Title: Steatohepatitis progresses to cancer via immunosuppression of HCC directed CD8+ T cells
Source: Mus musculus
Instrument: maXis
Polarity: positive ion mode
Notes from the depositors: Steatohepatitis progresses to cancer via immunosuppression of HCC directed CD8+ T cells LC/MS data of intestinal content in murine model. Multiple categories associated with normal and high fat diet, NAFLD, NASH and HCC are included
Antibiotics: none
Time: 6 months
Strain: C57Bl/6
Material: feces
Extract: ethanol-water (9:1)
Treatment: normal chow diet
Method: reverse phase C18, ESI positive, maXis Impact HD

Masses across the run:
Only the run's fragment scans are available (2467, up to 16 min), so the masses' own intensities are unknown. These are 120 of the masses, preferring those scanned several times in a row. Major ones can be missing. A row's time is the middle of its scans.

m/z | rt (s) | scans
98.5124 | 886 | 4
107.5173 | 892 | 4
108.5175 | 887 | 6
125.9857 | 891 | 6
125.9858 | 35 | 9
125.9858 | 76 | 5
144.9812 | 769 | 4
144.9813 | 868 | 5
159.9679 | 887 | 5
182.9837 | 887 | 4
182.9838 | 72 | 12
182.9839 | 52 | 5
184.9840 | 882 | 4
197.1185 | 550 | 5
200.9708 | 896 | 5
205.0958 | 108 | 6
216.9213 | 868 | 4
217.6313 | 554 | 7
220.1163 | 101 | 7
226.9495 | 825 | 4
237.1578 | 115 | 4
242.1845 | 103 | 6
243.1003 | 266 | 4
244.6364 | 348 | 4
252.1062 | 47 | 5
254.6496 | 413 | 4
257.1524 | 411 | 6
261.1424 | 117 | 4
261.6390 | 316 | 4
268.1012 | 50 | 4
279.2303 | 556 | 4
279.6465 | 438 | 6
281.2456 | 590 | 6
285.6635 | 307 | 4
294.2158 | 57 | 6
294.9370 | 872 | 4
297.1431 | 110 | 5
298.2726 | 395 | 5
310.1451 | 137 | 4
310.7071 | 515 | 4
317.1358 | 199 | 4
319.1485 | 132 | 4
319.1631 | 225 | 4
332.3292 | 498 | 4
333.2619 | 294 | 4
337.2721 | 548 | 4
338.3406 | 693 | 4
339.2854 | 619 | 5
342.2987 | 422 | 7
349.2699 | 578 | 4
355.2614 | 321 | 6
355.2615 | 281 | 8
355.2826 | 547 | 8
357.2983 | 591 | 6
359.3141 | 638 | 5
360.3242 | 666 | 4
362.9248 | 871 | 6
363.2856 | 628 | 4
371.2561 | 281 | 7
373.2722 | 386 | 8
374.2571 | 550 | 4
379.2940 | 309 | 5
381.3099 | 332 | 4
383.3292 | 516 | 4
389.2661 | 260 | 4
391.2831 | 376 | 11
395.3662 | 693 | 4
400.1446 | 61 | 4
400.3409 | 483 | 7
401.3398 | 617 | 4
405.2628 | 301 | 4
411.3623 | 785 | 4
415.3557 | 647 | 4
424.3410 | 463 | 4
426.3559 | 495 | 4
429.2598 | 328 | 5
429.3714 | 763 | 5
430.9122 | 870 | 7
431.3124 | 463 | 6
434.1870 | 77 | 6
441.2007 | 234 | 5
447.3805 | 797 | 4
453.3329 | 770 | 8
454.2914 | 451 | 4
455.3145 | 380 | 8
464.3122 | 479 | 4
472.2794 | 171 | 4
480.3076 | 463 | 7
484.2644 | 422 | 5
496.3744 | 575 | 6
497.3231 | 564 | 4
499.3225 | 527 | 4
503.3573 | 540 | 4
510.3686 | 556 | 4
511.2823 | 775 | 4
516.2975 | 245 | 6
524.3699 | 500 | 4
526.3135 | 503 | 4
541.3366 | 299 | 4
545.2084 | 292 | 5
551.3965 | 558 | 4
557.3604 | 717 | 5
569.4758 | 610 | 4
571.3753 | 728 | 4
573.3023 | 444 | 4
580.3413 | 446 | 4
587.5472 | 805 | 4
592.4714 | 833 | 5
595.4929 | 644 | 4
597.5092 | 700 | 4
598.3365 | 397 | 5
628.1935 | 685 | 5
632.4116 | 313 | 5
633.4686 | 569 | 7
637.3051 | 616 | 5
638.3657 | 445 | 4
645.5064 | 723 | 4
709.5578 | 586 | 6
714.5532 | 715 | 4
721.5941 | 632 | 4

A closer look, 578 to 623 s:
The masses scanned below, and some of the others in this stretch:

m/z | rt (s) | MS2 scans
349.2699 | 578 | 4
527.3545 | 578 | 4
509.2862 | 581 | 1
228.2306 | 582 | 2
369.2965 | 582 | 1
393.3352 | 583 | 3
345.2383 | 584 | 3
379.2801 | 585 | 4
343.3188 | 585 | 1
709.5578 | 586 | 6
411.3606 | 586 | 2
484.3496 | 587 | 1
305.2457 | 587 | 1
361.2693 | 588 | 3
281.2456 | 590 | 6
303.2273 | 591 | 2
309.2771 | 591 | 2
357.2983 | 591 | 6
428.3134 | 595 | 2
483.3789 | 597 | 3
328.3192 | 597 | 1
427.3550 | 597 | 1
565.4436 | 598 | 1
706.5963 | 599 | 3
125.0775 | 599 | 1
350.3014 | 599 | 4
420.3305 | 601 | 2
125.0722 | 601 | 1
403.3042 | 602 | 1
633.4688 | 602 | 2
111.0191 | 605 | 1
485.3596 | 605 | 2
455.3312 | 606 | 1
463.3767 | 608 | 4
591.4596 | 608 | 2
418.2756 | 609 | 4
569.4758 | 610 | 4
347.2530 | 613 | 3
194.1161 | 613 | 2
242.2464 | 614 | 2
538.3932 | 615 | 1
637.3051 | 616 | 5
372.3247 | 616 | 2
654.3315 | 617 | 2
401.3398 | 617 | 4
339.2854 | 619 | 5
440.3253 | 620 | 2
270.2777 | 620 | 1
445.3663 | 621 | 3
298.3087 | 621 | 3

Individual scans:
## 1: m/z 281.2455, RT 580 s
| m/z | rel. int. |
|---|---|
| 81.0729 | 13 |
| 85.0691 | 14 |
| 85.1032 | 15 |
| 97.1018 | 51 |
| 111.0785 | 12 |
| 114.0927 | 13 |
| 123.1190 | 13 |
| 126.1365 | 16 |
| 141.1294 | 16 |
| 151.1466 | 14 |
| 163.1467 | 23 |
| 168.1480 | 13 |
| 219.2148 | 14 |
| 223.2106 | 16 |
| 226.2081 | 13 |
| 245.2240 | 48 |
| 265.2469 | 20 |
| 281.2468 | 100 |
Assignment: The ion is C18H33O2+.

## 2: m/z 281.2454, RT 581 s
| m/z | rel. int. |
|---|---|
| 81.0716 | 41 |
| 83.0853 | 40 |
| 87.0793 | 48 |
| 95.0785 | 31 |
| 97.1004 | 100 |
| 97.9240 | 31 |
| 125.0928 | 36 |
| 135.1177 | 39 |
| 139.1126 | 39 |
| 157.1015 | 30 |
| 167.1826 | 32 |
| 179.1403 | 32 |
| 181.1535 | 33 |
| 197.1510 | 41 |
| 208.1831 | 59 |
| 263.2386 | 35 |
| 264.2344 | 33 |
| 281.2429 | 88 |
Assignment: Tentative composition C18H33O2+. Some main peaks are unassigned, so the spectrum may be mixed.

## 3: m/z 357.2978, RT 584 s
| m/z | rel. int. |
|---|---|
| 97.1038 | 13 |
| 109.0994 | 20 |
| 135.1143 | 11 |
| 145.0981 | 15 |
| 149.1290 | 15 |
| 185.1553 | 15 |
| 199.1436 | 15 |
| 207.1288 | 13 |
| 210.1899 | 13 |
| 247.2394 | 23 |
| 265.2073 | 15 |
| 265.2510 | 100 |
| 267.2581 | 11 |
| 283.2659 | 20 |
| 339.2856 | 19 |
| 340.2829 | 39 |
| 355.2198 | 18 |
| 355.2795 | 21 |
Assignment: C21H41O4+; most likely C21H40O4 as [M+H]+. No structure assigned.

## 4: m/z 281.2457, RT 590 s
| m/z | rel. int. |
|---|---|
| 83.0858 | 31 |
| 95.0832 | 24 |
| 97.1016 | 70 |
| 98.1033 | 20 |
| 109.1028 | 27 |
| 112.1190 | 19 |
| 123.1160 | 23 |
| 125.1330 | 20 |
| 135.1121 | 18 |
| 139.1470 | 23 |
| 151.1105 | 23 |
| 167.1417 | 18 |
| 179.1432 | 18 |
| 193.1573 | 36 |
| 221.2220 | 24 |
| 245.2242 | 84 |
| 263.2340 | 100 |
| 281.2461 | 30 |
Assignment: The ion is C18H33O2+.
Fragment ions:
- m/z 83.0858 C6H11+ (C12H22O2 lost)
- m/z 95.0832 C7H11+ (C11H22O2 lost)
- m/z 97.1016 C7H13+ (C11H20O2 lost)
- m/z 123.1160 C9H15+ (C9H18O2 lost)
- m/z 125.1330 C9H17+ (C9H16O2 lost)
- m/z 139.1470 C10H19+ (C8H14O2 lost)
- m/z 151.1105 C10H15O+ (C8H18O lost)
- m/z 167.1417 C11H19O+ (C7H14O lost)
- m/z 179.1432 C12H19O+ (C6H14O lost)
- m/z 193.1573 C13H21O+ (C5H12O lost)
- m/z 245.2242 C18H29+ (2 H2O lost)
- m/z 263.2340 C18H31O+ (H2O lost)
- m/z 281.2461 precursor

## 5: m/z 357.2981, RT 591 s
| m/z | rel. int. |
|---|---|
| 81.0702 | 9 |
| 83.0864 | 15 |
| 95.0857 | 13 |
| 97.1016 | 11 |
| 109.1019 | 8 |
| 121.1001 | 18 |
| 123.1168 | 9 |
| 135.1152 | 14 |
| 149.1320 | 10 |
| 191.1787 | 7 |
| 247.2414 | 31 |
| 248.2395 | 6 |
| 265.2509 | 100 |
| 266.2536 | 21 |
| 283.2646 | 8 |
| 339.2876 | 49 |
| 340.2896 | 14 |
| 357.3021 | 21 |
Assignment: MG 18:1, C21H40O4, [M+H]+ (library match).
Fragment ions:
- m/z 81.0702 C6H9+
- m/z 83.0864 C6H11+
- m/z 95.0857 C7H11+
- m/z 97.1016 C7H13+
- m/z 109.1019 C8H13+
- m/z 121.1001 C9H13+
- m/z 123.1168 C9H15+
- m/z 135.1152 C10H15+
- m/z 149.1320 C11H17+
- m/z 191.1787 C14H23+
- m/z 247.2414 C18H31+
- m/z 265.2509 C18H33O+ (C3H8O3 lost)
- m/z 283.2646 C18H35O2+ (C3H6O2 lost)
- m/z 339.2876 C21H39O3+ (H2O lost)
- m/z 357.3021 precursor

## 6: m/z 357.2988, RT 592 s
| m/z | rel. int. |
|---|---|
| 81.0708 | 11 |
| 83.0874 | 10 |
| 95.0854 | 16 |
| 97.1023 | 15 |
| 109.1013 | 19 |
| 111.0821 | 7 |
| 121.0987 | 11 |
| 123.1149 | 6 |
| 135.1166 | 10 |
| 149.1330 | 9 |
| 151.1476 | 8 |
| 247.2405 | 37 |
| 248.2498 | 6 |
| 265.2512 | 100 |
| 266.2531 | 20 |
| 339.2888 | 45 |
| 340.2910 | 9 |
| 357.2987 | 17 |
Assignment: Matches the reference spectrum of MG 18:1: C21H40O4, ion [M+H]+.
Fragment ions:
- m/z 81.0708 C6H9+
- m/z 95.0854 C7H11+
- m/z 97.1023 C7H13+
- m/z 109.1013 C8H13+
- m/z 121.0987 C9H13+
- m/z 123.1149 C9H15+
- m/z 135.1166 C10H15+
- m/z 149.1330 C11H17+
- m/z 151.1476 C11H19+
- m/z 247.2405 C18H31+
- m/z 265.2512 C18H33O+ (C3H8O3 lost)
- m/z 339.2888 C21H39O3+ (H2O lost)
- m/z 357.2987 precursor

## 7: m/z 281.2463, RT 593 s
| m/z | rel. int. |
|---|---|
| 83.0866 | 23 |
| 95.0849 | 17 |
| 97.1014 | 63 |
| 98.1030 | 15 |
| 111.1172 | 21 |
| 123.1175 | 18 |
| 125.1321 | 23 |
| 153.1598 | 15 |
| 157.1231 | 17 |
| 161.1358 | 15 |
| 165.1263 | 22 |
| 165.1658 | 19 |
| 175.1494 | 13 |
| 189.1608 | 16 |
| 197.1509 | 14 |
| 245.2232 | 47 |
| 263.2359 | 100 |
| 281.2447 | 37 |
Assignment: The ion is C18H33O2+.
Fragment ions:
- m/z 83.0866 C6H11+ (C12H22O2 lost)
- m/z 95.0849 C7H11+ (C11H22O2 lost)
- m/z 97.1014 C7H13+ (C11H20O2 lost)
- m/z 111.1172 C8H15+ (C10H18O2 lost)
- m/z 123.1175 C9H15+ (C9H18O2 lost)
- m/z 125.1321 C9H17+ (C9H16O2 lost)
- m/z 157.1231 C9H17O2+ (C9H16 lost)
- m/z 165.1263 C11H17O+ (C7H16O lost)
- m/z 197.1509 C12H21O2+ (C6H12 lost)
- m/z 245.2232 C18H29+ (2 H2O lost)
- m/z 263.2359 C18H31O+ (H2O lost)
- m/z 281.2447 precursor

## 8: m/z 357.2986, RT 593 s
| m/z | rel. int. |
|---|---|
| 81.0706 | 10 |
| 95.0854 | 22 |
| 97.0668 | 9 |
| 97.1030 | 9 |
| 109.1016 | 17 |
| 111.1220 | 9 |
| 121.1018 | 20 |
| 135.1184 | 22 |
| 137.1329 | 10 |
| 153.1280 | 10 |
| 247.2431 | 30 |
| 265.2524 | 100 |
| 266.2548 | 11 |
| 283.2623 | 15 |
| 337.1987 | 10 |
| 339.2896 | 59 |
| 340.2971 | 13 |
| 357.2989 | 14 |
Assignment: Level 3: C21H40O4 | [M+H]+ | MG 18:1 or isomer.
Fragment ions:
- m/z 81.0706 C6H9+
- m/z 95.0854 C7H11+
- m/z 109.1016 C8H13+
- m/z 121.1018 C9H13+
- m/z 137.1329 C10H17+
- m/z 153.1280 C10H17O+
- m/z 247.2431 C18H31+
- m/z 265.2524 C18H33O+ (C3H8O3 lost)
- m/z 283.2623 C18H35O2+ (C3H6O2 lost)
- m/z 339.2896 C21H39O3+ (H2O lost)
- m/z 357.2989 precursor

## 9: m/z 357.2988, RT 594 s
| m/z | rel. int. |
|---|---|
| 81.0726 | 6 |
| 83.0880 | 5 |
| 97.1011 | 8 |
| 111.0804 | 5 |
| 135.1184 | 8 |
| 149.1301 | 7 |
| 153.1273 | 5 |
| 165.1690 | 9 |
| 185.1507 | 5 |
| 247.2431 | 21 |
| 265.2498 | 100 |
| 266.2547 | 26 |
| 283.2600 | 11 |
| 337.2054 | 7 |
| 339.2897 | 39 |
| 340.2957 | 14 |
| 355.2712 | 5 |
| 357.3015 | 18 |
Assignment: C21H41O4+; most likely C21H40O4 as [M+H]+. No structure assigned. Likely class: Glycerolipids.
Fragment ions:
- m/z 97.1011 C7H13+
- m/z 111.0804 C7H11O+
- m/z 149.1301 C11H17+
- m/z 153.1273 C10H17O+
- m/z 185.1507 C11H21O2+ (C10H20O2 lost)
- m/z 247.2431 C18H31+
- m/z 265.2498 C18H33O+ (C3H8O3 lost)
- m/z 283.2600 C18H35O2+ (C3H6O2 lost)
- m/z 339.2897 C21H39O3+ (H2O lost)
- m/z 357.3015 precursor

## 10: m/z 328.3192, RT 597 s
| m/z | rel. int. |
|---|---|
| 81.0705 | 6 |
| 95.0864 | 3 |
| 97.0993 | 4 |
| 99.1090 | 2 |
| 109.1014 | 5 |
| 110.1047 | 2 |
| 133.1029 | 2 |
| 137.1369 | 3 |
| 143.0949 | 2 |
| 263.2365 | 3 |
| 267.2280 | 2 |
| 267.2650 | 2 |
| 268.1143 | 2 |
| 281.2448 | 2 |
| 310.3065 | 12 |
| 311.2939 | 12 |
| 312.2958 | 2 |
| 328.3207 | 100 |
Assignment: Tentatively NAE 18:0, CCCCCCCCCCCCCCCCCC(=O)NCCO or a related isomer (C20H41NO2, [M+H]+).

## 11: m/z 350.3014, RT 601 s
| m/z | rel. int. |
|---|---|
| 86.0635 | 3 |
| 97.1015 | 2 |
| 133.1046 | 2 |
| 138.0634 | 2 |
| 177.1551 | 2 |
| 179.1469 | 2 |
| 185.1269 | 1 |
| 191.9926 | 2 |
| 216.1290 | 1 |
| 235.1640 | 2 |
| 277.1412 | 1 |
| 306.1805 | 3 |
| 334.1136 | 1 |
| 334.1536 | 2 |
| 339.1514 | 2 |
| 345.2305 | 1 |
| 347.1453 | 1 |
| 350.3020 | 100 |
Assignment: Elutes with scan 10, and the two masses fit one molecule, C20H41NO2, as [M+H]+ there and [M+Na]+ here. So this ion is probably C20H41NNaO2+.

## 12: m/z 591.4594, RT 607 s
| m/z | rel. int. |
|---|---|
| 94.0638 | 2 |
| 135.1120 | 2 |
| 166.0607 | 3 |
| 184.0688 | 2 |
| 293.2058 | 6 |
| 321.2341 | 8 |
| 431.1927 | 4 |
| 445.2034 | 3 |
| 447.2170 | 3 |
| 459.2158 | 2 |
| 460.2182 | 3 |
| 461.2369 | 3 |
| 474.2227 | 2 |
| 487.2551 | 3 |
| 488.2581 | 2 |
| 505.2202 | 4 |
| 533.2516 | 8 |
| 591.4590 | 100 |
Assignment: Tentative composition C36H63O6+. A better scan would help confirm this.

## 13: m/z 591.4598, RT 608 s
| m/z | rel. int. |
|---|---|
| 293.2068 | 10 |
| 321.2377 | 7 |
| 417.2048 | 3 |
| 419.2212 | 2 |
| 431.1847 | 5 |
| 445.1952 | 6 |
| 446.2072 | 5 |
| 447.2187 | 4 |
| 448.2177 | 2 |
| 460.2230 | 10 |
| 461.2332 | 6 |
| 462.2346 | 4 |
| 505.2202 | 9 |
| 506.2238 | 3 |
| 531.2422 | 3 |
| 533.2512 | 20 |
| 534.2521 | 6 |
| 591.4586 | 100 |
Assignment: Tentative composition C34H64NaO6+.

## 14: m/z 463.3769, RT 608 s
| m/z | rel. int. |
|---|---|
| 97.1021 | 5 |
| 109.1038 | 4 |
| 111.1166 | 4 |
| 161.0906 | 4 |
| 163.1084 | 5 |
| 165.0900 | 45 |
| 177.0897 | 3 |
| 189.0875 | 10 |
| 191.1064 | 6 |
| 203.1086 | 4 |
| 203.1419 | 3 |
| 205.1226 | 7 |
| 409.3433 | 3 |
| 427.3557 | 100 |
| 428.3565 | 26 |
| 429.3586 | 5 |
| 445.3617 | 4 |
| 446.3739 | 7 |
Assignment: Tentatively Cc1c(C)c2c(c(C)c1O)CCC(C)(CCCC(C)CCCC(C)(O)CCCC(C)(C)O)O2 or a related isomer (C29H50O4, [M+H]+). Likely class: Prenol lipids.
Fragment ions:
- m/z 97.1021 C7H13+
- m/z 111.1166 C8H15+
- m/z 165.0900 C10H13O2+
- m/z 191.1064 C12H15O2+
- m/z 205.1226 C13H17O2+
- m/z 427.3557 C29H47O2+ (2 H2O lost)
Candidates for C29H50O4 [M+H]+, with the chance of each:
- 37% Cc1c(C)c2c(c(C)c1O)CCC(C)(CCCC(C)CCCC(C)(O)CCCC(C)(C)O)O2
- 10% CC1=C(C)C(=O)C(CCC(C)(O)CCCC(C)CCCC(C)CCCC(C)(C)O)=C(C)C1=O
- 9% Cc1c(C)c2c(c(C)c1O)CCC(C)(CCCC(C)CC(O)CC(C)CCCC(C)(C)O)O2
- 4% Cc1c(C)c2c(c(C)c1O)CC(O)C(C)(CCCC(C)CCCC(C)CCCC(C)CO)O2 (in silico)
- 40% not listed

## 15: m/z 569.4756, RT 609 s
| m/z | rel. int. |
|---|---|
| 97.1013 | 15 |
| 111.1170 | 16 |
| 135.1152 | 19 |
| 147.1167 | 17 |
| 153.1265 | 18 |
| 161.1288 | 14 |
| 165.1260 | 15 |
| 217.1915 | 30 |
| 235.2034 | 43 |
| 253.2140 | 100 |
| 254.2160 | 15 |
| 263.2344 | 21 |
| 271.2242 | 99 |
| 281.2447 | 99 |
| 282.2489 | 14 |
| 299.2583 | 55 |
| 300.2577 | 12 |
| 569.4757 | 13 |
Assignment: Tentative composition C34H65O6+.
Fragment ions:
- m/z 97.1013 C7H13+
- m/z 111.1170 C8H15+
- m/z 135.1152 C10H15+
- m/z 147.1167 C11H15+
- m/z 153.1265 C10H17O+
- m/z 165.1260 C11H17O+
- m/z 217.1915 C16H25+
- m/z 235.2034 C16H27O+
- m/z 253.2140 C16H29O2+
- m/z 263.2344 C18H31O+
- m/z 271.2242 C16H31O3+
- m/z 281.2447 C18H33O2+
- m/z 299.2583 C18H35O3+
- m/z 569.4757 precursor

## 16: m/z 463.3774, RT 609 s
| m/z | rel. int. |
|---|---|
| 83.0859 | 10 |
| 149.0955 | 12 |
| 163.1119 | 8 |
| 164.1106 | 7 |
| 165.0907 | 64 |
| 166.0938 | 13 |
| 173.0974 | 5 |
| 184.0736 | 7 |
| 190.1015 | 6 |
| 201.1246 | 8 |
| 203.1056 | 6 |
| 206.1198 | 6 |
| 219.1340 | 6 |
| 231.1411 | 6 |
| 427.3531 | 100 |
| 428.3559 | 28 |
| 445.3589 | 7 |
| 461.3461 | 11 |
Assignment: Tentatively Cc1c(C)c2c(c(C)c1O)CCC(C)(CCCC(C)CCCC(C)(O)CCCC(C)(C)O)O2 or a related isomer (C29H50O4, [M+H]+). Likely class: Prenol lipids.
Fragment ions:
- m/z 83.0859 C6H11+
- m/z 149.0955 C10H13O+
- m/z 163.1119 C11H15O+
- m/z 165.0907 C10H13O2+
- m/z 201.1246 C14H17O+
- m/z 203.1056 C13H15O2+
- m/z 427.3531 C29H47O2+ (2 H2O lost)
Candidates for C29H50O4 [M+H]+, with the chance of each:
- 37% Cc1c(C)c2c(c(C)c1O)CCC(C)(CCCC(C)CCCC(C)(O)CCCC(C)(C)O)O2
- 10% CC1=C(C)C(=O)C(CCC(C)(O)CCCC(C)CCCC(C)CCCC(C)(C)O)=C(C)C1=O
- 9% Cc1c(C)c2c(c(C)c1O)CCC(C)(CCCC(C)CC(O)CC(C)CCCC(C)(C)O)O2
- 4% Cc1c(C)c2c(c(C)c1O)CC(O)C(C)(CCCC(C)CCCC(C)CCCC(C)CO)O2 (in silico)
- 40% not listed

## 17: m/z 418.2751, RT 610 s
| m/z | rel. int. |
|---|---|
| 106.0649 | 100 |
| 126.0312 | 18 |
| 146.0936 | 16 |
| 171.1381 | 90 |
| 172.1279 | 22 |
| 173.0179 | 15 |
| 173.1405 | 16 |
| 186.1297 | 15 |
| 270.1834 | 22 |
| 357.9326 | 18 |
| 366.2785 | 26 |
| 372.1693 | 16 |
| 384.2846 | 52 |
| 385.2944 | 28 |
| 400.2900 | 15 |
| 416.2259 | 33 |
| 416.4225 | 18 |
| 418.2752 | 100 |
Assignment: Formula candidates: C25H40NO2S+ 0.10. Neutral losses: H2S to 384.2846.

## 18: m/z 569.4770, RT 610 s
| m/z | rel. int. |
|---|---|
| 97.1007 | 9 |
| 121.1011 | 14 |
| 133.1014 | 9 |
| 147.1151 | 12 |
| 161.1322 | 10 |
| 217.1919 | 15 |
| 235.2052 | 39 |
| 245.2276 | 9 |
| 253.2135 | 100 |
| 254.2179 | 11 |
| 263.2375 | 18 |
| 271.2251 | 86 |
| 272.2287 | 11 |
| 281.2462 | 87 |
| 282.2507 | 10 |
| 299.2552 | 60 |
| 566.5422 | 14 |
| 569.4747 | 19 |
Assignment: Tentative composition C34H65O6+.
Fragment ions:
- m/z 97.1007 C7H13+
- m/z 121.1011 C9H13+
- m/z 133.1014 C10H13+
- m/z 147.1151 C11H15+
- m/z 161.1322 C12H17+
- m/z 217.1919 C16H25+
- m/z 235.2052 C16H27O+
- m/z 245.2276 C18H29+
- m/z 253.2135 C16H29O2+
- m/z 263.2375 C18H31O+
- m/z 271.2251 C16H31O3+
- m/z 281.2462 C18H33O2+
- m/z 299.2552 C18H35O3+
- m/z 569.4747 precursor

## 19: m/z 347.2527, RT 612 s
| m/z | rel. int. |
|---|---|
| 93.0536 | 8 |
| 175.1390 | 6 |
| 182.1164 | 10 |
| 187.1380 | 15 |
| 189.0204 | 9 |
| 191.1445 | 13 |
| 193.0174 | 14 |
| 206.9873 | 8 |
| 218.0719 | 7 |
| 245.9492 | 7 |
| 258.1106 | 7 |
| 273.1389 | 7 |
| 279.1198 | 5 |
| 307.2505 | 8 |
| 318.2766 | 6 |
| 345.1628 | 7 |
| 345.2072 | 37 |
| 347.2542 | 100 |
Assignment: Tentative composition C20H36NaO3+. A better scan would help confirm this.

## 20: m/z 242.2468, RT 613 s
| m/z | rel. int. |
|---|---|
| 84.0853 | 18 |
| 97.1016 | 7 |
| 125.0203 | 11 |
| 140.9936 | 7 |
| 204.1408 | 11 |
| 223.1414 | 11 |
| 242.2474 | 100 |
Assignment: Tentative composition C15H32NO+. A better scan would help confirm this.

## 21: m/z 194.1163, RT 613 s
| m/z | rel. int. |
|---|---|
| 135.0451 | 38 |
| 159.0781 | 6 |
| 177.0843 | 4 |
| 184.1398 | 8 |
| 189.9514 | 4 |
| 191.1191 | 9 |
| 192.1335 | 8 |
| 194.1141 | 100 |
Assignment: Tentative composition C11H16NO2+.
Fragment ions:
- m/z 135.0451 C8H7O2+ (C3H9N lost)
- m/z 159.0781 C11H11O+ (H2O + NH3 lost)

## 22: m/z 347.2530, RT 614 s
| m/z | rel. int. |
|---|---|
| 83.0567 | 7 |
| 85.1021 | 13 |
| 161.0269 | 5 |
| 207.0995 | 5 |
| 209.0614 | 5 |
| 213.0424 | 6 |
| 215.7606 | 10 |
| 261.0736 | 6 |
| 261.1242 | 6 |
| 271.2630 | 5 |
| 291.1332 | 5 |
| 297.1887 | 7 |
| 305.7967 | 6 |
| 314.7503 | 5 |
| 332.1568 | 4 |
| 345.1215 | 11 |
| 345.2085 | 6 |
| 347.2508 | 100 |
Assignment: Tentative composition C20H36NaO3+. A better scan would help confirm this.

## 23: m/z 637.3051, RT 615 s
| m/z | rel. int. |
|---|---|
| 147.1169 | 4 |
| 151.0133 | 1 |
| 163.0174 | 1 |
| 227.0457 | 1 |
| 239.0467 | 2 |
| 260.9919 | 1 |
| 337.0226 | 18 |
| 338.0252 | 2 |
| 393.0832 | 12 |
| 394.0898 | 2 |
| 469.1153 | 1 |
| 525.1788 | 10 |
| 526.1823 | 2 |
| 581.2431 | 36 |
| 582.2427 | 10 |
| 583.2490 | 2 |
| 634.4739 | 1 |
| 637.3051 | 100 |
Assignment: Tentative composition C33H51O8P2+.
Fragment ions:
- m/z 147.1169 C11H15+
- m/z 393.0832 C15H23O8P2+
- m/z 525.1788 C25H35O8P2+ (C8H16 lost)
- m/z 581.2431 C29H43O8P2+ (C4H8 lost)
- m/z 637.3051 precursor

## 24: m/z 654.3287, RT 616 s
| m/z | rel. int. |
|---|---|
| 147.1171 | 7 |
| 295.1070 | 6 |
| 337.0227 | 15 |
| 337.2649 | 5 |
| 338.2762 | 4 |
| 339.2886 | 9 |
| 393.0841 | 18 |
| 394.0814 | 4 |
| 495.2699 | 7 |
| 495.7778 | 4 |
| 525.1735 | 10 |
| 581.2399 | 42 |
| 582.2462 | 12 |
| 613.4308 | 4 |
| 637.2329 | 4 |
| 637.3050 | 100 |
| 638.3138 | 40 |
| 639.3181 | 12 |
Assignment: Tentative composition C33H54NO8P2+. This spectrum alone may not be enough to confirm it.
Fragment ions:
- m/z 147.1171 C11H15+
- m/z 393.0841 C15H23O8P2+
- m/z 394.0814 C14H22NO8P2+
- m/z 525.1735 C25H35O8P2+ (C8H19N lost)
- m/z 581.2399 C29H43O8P2+ (C4H11N lost)
- m/z 637.3050 C33H51O8P2+ (NH3 lost)
Candidates for C33H50O8P2 [M+NH4]+, with the chance of each:
- 25% CC(C)(C)c1ccc(OP2(=O)OCC3(CO2)COP(=O)(Oc2ccc(C(C)(C)C)cc2C(C)(C)C)OC3)c(C(C)(C)C)c1
- 75% not listed

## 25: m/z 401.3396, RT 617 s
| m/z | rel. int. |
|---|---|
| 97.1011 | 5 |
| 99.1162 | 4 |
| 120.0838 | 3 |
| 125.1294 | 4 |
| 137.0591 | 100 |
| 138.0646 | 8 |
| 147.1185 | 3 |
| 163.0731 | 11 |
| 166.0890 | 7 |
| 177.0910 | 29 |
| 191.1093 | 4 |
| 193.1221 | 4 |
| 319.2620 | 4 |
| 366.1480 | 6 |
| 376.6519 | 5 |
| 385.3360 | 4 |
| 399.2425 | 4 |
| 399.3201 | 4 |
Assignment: C27H45O2+; most likely C27H44O2 as [M+H]+. No structure assigned.
Fragment ions:
- m/z 97.1011 C7H13+
- m/z 137.0591 C8H9O2+
- m/z 163.0731 C10H11O2+
- m/z 177.0910 C11H13O2+
- m/z 193.1221 C12H17O2+

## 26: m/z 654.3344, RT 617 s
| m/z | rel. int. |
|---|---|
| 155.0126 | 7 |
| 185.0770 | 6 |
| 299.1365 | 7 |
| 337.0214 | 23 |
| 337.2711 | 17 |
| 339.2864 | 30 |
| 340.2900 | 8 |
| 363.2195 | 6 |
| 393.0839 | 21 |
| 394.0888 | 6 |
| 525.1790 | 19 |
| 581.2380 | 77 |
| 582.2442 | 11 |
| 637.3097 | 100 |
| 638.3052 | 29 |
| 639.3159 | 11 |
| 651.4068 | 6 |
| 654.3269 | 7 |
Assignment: Formula candidates: C35H48N3O9+ 0.21; C33H49N3NaO9+ 0.08. Neutral losses: NH3 to 637.3097.

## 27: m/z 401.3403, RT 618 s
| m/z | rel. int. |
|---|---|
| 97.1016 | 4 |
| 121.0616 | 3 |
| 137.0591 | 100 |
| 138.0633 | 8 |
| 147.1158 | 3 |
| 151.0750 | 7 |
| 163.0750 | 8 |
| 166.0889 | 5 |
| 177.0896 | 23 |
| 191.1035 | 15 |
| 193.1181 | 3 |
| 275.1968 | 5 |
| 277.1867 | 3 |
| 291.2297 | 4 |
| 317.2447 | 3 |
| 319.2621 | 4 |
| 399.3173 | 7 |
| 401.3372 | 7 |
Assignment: The ion is C27H45O2+. A better scan would help confirm this.
Fragment ions:
- m/z 97.1016 C7H13+
- m/z 137.0591 C8H9O2+
- m/z 151.0750 C9H11O2+
- m/z 163.0750 C10H11O2+
- m/z 177.0896 C11H13O2+
- m/z 191.1035 C12H15O2+
- m/z 275.1968 C18H27O2+ (C9H18 lost)
- m/z 291.2297 C19H31O2+ (C8H14 lost)
- m/z 401.3372 precursor

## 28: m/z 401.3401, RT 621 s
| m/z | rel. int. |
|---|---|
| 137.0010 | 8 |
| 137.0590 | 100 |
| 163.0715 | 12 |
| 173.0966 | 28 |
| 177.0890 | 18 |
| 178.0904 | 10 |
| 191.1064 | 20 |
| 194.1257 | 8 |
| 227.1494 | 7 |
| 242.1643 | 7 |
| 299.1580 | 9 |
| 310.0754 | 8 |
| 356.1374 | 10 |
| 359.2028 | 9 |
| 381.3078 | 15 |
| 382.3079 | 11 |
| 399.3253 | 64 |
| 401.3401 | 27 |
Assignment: Tentative composition C27H45O2+.
Fragment ions:
- m/z 137.0590 C8H9O2+
- m/z 173.0966 C12H13O+
- m/z 177.0890 C11H13O2+
- m/z 191.1064 C12H15O2+
- m/z 401.3401 precursor
Candidates for C27H44O2 [M+H]+, with the chance of each:
- 20% CC(=CCCC1(C)CCc2cc(O)cc(C)c2O1)CCCC(C)CCCC(C)C
- 17% CC(=CCCC(C)CCCC1(C)CCc2cc(O)cc(C)c2O1)CCCC(C)C
- 13% CC(C)=CCCC(C)CCCC(C)CCCC1(C)CCc2cc(O)cc(C)c2O1
- 8% Cc1cc(O)cc2c1OC(C)(C=CCC(C)CCCC(C)CCCC(C)C)CC2
- 42% not listed

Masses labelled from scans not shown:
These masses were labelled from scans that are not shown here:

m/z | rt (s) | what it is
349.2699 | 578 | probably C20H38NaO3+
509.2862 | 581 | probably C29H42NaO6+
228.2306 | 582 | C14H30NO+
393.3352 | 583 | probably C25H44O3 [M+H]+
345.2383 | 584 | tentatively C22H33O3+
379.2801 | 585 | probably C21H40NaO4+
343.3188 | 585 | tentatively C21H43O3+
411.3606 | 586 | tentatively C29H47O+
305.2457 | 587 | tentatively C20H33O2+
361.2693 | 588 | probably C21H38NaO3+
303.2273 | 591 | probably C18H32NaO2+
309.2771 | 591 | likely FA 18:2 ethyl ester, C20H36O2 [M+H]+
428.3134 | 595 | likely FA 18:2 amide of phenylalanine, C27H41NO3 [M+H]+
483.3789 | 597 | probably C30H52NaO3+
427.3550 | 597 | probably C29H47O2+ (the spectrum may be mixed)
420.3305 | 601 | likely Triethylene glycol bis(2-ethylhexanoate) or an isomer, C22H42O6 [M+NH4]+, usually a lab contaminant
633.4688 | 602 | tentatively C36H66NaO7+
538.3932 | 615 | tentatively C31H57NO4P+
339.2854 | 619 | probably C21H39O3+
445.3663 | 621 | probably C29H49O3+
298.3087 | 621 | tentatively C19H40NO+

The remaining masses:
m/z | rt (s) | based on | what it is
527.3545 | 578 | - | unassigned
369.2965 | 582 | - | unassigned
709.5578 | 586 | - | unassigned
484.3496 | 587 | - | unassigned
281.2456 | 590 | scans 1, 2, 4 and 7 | probably C18H33O2+
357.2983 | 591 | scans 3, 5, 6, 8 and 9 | putatively MG 18:1, C21H40O4 [M+H]+
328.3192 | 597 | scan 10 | tentatively NAE 18:0 or an isomer, C20H41NO2 [M+H]+
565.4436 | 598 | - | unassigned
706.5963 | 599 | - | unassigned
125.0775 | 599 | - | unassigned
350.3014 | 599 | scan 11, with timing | probably [M+Na]+ of the molecule that gives 328.3192 (tentatively NAE 18:0 or an isomer)
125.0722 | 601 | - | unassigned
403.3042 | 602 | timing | probably [M+H]+ of the molecule that gives 420.3305 (likely Triethylene glycol bis(2-ethylhexanoate) or an isomer), usually a lab contaminant
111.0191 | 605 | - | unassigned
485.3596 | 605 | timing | probably [M+Na]+ of the molecule that gives 463.3767 (C29H50O4)
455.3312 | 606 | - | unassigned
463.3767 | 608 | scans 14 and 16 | tentatively Cc1c(C)c2c(c(C)c1O)CCC(C)(CCCC(C)CCCC(C)(O)CCCC(C)(C)O)O2 or an isomer, C29H50O4 [M+H]+
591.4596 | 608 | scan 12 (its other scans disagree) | tentatively C36H63O6+
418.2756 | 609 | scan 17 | unassigned
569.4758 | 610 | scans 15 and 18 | tentatively C34H65O6+
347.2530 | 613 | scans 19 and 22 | tentatively C20H36NaO3+
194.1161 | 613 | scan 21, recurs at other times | tentatively C11H16NO2+ (perhaps background, or a peak's tail)
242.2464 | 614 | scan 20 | tentatively C15H32NO+
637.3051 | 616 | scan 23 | tentatively C33H51O8P2+
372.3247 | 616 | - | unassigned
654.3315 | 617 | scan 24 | tentatively C33H54NO8P2+
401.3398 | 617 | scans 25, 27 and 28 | probably C27H44O2 [M+H]+
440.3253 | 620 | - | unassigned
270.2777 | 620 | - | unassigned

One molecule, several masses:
- At 597 s, 2 masses probably come from one molecule, tentatively NAE 18:0 or an isomer (C20H41NO2): 328.3192 [M+H]+ and 350.3014 [M+Na]+.
- At 601 s, 2 masses probably come from one molecule, likely Triethylene glycol bis(2-ethylhexanoate) or an isomer (C22H42O6), usually a lab contaminant: 420.3305 [M+NH4]+ and 403.3042 [M+H]+.
- At 608 s, 2 masses probably come from one molecule, tentatively Cc1c(C)c2c(c(C)c1O)CCC(C)(CCCC(C)CCCC(C)(O)CCCC(C)(C)O)O2 or an isomer (C29H50O4): 463.3767 [M+H]+ and 485.3596 [M+Na]+.